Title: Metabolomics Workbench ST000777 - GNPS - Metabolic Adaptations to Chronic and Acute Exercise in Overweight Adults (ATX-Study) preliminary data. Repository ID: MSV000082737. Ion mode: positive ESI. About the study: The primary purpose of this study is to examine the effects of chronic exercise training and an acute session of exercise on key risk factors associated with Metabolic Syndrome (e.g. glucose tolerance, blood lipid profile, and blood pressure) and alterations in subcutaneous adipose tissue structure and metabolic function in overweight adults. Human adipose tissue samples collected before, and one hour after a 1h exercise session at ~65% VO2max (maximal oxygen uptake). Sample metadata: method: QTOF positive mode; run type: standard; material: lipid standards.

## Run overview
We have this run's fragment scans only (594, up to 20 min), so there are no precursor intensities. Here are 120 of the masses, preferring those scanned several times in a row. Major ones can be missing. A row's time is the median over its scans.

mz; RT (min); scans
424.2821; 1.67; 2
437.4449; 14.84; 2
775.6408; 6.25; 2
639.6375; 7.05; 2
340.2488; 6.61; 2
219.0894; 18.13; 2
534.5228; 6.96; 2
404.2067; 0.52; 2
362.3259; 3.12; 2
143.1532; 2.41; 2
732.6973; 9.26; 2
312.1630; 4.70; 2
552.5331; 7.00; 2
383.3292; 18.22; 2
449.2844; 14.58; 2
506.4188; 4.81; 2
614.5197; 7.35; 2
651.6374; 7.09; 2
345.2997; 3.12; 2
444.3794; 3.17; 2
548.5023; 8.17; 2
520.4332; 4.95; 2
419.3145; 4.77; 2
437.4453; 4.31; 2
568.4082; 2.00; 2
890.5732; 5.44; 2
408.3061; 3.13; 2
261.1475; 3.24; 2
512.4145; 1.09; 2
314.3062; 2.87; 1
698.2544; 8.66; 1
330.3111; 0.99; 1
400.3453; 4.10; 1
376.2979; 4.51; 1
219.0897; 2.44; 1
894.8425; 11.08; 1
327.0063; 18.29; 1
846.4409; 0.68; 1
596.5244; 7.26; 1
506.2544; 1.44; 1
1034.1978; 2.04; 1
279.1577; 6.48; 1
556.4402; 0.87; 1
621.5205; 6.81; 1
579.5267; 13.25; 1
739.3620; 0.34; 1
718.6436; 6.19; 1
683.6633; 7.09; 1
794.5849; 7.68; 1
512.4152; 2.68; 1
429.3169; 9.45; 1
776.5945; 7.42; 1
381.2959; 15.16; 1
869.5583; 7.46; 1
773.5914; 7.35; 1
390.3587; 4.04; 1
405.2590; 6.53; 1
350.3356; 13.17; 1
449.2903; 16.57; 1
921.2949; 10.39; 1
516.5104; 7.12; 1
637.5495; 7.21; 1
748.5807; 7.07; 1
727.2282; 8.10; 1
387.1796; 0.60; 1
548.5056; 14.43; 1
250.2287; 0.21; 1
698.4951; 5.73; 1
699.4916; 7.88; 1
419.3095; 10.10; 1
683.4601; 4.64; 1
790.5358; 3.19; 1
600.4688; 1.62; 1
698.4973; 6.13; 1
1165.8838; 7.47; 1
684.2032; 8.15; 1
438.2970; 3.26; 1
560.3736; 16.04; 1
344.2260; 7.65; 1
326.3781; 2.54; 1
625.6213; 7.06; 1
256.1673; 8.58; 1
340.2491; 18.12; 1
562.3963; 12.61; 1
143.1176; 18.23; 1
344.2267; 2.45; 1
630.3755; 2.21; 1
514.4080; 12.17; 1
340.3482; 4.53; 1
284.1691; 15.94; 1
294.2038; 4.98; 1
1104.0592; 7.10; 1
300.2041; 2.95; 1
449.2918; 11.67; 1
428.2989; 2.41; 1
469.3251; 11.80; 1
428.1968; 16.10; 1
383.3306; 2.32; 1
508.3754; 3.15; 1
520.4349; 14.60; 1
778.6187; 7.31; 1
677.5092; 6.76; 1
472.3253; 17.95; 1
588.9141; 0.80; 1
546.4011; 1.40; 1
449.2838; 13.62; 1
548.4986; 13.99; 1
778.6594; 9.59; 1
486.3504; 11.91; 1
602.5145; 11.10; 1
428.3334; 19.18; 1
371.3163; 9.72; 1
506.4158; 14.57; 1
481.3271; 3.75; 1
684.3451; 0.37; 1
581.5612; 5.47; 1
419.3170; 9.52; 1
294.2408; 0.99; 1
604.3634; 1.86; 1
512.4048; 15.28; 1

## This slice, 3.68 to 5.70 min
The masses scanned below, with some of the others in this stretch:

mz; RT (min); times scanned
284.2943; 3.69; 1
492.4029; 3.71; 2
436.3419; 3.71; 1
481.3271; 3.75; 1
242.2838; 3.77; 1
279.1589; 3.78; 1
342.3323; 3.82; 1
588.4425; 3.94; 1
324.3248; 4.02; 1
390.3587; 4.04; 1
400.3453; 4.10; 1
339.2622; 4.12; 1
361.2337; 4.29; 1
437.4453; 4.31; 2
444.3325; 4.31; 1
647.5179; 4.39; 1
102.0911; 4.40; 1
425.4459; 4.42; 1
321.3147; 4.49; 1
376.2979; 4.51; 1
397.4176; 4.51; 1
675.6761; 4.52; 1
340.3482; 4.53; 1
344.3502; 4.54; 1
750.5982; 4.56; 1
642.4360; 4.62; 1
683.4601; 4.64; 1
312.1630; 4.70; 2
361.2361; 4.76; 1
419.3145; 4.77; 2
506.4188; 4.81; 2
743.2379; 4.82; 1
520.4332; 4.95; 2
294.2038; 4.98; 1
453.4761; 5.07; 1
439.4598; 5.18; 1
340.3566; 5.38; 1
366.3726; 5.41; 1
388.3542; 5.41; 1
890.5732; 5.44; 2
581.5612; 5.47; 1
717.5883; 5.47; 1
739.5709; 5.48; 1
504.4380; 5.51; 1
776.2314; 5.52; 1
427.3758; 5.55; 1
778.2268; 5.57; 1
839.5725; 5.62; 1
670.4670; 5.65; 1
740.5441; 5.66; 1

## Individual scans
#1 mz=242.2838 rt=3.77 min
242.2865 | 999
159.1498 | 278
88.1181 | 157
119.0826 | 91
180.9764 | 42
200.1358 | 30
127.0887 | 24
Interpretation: Composition C16H36N+; not identified further.

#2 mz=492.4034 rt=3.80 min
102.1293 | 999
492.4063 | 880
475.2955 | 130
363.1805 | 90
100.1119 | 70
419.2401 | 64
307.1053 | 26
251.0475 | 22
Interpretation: Ion formula probably C30H54NO4+. This scan alone may not settle the call.

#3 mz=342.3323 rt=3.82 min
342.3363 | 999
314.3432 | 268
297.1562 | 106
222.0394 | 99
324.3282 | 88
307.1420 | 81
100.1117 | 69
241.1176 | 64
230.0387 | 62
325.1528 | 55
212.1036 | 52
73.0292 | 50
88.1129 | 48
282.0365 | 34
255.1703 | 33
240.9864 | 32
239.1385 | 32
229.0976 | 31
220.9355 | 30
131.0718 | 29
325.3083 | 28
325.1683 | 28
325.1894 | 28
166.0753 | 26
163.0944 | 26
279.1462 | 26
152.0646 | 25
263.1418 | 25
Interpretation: Neutral losses: NH3 to 325.3083. Small ions: 100.1117 C6H14N+, 88.1129 C5H14N+, 73.0292 C3H5O2+.

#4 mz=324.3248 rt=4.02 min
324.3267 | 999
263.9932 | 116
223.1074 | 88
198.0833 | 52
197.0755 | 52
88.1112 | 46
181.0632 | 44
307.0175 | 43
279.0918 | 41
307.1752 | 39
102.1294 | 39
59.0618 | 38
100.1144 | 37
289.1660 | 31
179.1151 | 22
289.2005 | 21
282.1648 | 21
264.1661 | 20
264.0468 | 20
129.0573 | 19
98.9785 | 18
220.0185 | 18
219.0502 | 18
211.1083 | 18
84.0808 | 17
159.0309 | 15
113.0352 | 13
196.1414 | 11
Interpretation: Small ions: 88.1112 C5H14N+, 84.0808 C5H10N+.

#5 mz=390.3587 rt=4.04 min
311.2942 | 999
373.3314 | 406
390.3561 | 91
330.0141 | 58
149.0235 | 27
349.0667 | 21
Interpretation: C22H48NO4+; most likely C22H44O4 as [M+NH4]+. No structure assigned.
Fragment ions: 311.2942 C20H39O2+ | 373.3314 C22H45O4+ | 390.3561 precursor
Structure candidates for C22H44O4 [M+NH4]+, most likely first: 2-(2-hydroxyethoxy)ethyl octadecanoate, CCCCCCCCCCCCCCCCCC(=O)OCCOCCO: 0.49 | 2-(2-hydroxyethoxy)ethyl 16-methylheptadecanoate, CC(C)CCCCCCCCCCCCCCC(=O)OCCOCCO: 0.04 | other: 0.47

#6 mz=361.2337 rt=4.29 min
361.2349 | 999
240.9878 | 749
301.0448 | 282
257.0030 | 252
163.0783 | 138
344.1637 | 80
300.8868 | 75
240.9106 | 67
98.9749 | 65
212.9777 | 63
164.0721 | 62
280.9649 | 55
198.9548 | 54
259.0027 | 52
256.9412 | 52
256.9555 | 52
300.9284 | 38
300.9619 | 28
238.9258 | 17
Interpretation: Ion formula probably C20H34NaO4+. Another ion of the same compound would help confirm this.

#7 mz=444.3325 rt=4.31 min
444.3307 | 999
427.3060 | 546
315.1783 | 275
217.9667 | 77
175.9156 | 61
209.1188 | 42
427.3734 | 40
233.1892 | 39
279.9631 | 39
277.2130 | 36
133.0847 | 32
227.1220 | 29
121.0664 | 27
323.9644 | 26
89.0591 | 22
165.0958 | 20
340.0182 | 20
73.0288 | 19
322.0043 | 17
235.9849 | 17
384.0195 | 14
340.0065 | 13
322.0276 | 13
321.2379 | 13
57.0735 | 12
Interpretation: [M+NH4]+ of C24H42O6; best candidate, uncertain: CC(C)(C)CC(C)(C)c1ccc(OCCOCCOCCOCCOCCO)cc1. Likely class: Benzene and substituted derivatives. This scan alone may not settle the call.
Fragment ions: 209.1188 C12H17O3+ | 233.1892 C16H25O+ | 315.1783 C16H27O6+ | 427.3060 C24H43O6+ | 444.3307 precursor
Structure candidates for C24H42O6 [M+NH4]+, most likely first: CC(C)(C)CC(C)(C)c1ccc(OCCOCCOCCOCCOCCO)cc1: 0.69 | CCCCCC(C)(C)c1ccc(OCCOCCOCCOCCOCCO)cc1: 0.03 | other: 0.28

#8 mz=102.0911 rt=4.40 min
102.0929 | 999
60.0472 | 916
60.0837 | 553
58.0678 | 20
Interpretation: Ion formula probably C5H12NO+.

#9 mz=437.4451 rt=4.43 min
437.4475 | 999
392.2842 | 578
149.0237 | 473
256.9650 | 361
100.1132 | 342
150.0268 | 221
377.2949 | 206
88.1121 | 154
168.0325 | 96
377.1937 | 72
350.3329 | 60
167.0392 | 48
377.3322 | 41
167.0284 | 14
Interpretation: Composition C28H57N2O+; not identified further. This scan alone may not settle the call.

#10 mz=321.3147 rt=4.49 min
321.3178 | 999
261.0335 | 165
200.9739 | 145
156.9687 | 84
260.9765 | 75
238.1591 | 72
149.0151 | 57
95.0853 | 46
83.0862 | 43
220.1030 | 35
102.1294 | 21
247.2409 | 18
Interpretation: Ion formula probably C22H41O+. Another ion of the same compound would help confirm this.

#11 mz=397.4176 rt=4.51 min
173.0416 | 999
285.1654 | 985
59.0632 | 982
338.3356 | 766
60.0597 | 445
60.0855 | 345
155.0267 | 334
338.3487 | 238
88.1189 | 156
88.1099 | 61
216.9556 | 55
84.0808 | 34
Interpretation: Ion formula probably C25H53N2O+.

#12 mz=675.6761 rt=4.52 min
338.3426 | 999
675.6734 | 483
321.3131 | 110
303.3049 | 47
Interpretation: Composition C44H87N2O2+; not identified further.
Fragment ions: 303.3049 C22H39+ | 321.3131 C22H41O+ | 338.3426 C22H44NO+ | 675.6734 precursor

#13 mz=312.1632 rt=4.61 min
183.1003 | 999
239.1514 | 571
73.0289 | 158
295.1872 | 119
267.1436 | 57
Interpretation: Small ions: 73.0289 C3H5O2+. Tentative formulas, best first: C16H26NO3S+, score 0.33.

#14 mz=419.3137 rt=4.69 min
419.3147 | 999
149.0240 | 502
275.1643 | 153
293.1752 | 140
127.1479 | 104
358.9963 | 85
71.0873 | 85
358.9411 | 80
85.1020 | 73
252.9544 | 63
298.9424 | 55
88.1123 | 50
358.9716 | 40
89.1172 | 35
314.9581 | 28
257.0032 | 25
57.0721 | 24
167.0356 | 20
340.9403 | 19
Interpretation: Composition C26H43O4+; not identified further. This scan alone may not settle the call.
Fragment ions: 85.1020 C6H13+ | 127.1479 C9H19+ | 149.0240 C8H5O3+ | 275.1643 C17H23O3+ | 293.1752 C17H25O4+ | 419.3147 precursor
Structure candidates for C26H42O4 [M+H]+, most likely first: bis(2,6-dimethylheptan-2-yl) benzene-1,2-dicarboxylate, CC(C)CCCC(C)(C)OC(=O)c1ccccc1C(=O)OC(C)(C)CCCC(C)C: 0.05 | bis(3,4,4-trimethylhexyl) benzene-1,2-dicarboxylate, CCC(C)(C)C(C)CCOC(=O)c1ccccc1C(=O)OCCC(C)C(C)(C)CC: 0.04 | bis(4,6-dimethylheptan-2-yl) benzene-1,2-dicarboxylate, CC(C)CC(C)CC(C)OC(=O)c1ccccc1C(=O)OC(C)CC(C)CC(C)C: 0.03 | Di(2-nonyl) phthalate, CCCCCCCC(C)OC(=O)c1ccccc1C(=O)OC(C)CCCCCCC: 0.03 | Di(2,6-dimethyl-4-heptyl) phthalate, CC(C)CC(CC(C)C)OC(=O)c1ccccc1C(=O)OC(CC(C)C)CC(C)C: 0.03 | other: 0.82

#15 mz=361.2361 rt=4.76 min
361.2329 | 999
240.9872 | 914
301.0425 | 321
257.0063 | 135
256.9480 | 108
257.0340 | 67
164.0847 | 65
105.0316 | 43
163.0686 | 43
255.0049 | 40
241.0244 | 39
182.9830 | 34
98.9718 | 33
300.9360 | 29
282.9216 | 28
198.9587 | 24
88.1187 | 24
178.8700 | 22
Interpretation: Ion formula probably C20H34NaO4+. Another ion of the same compound would help confirm this. Much of the strong signal is not assigned to this ion.

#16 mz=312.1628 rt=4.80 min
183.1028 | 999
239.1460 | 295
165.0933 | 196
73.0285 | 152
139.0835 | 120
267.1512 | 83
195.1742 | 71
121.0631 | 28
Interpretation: Tentative formulas, best first: C16H26NO3S+, score 0.75. Top candidate: [M+H]+ of C16H25NO3S. Under C16H26NO3S+: peaks explained: 239.1460 C14H23OS+, 195.1742 C13H23O+, 183.1028 C10H15O3+, 165.0933 C7H17O2S+, 73.0285 C3H5O2+.

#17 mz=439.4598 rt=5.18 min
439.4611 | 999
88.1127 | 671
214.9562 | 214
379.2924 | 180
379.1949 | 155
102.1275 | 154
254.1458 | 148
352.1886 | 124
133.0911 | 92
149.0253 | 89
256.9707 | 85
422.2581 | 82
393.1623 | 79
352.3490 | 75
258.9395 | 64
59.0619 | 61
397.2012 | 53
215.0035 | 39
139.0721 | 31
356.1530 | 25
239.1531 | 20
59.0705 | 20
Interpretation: Composition C28H59N2O+; not identified further. This scan alone may not settle the call.

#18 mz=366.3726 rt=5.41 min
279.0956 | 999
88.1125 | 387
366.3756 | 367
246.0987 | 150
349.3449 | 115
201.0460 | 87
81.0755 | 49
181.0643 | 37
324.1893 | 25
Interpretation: Ion formula probably C24H48NO+.

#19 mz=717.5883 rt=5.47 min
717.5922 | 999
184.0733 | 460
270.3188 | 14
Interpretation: Level 3: SM 35:1;O2 | C40H81N2O6P | [M+H]+. Sum composition; the individual chains are not resolved.
Fragment ions: 184.0733 C5H15NO4P+ | 717.5922 precursor

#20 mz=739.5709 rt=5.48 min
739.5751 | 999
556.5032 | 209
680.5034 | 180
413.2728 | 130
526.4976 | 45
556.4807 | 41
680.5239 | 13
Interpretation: Comes out with scan 19, and together they fit one molecule, C40H81N2O6P, as [M+H]+ there and [M+Na]+ here. A weak lead: SM 35:1;O2, C40H81N2O6P, [M+Na]+.
Fragment ions: 526.4976 C34H65NNaO+ | 556.4807 C31H68NNaO3P+ | 680.5034 C37H72NNaO6P+ | 739.5751 precursor

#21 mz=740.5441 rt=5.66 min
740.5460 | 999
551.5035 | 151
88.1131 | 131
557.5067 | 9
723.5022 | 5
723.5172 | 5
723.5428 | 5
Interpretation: Ion formula probably C38H79NO10P+.
Fragment ions: 551.5035 C35H67O4+ | 557.5067 C34H70O3P+ | 740.5460 precursor

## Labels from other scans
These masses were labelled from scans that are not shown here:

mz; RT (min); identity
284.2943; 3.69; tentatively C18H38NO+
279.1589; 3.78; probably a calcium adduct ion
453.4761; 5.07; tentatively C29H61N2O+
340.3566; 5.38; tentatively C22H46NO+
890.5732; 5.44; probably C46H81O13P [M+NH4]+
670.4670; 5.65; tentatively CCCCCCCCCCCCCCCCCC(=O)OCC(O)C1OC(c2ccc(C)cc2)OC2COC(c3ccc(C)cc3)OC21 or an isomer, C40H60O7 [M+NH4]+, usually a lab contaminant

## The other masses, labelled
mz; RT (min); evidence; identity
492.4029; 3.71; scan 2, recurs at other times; tentatively C30H54NO4+ (perhaps background, or a peak's tail)
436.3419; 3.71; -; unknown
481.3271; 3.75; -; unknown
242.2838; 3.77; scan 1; probably C16H36N+
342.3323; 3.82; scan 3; unknown
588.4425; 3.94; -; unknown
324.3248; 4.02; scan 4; unknown
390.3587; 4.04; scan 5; probably C22H44O4 [M+NH4]+
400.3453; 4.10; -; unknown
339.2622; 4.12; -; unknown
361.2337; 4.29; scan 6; tentatively C20H34NaO4+
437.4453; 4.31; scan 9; probably C28H57N2O+
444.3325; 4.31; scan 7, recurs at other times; tentatively CC(C)(C)CC(C)(C)c1ccc(OCCOCCOCCOCCOCCO)cc1, C24H42O6 [M+NH4]+, usually a lab contaminant (perhaps background, or a peak's tail)
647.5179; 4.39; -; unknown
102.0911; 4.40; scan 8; tentatively C5H12NO+
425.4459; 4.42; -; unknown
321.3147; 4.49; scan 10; tentatively C22H41O+
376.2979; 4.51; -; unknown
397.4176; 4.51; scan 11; tentatively C25H53N2O+
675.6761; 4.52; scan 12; C44H87N2O2+
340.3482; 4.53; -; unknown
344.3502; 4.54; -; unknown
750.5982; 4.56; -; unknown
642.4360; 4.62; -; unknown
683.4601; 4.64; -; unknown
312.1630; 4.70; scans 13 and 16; unknown
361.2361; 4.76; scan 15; tentatively C20H34NaO4+ (the spectrum may be mixed)
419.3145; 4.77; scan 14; probably C26H43O4+
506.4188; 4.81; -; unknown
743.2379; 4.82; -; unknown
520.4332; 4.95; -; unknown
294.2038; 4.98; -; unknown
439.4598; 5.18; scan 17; probably C28H59N2O+
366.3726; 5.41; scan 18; tentatively C24H48NO+
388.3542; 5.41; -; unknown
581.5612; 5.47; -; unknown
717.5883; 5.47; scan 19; SM 35:1;O2, C40H81N2O6P [M+H]+
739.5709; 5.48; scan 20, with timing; probably [M+Na]+ of the molecule that gives 717.5883 (SM 35:1;O2)
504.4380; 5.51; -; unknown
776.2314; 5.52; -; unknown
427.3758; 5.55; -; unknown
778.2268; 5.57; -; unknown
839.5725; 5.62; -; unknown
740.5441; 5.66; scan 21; tentatively C38H79NO10P+

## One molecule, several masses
- At 5.47 min, 2 masses probably come from one molecule, SM 35:1;O2 (C40H81N2O6P): 717.5883 [M+H]+ and 739.5709 [M+Na]+.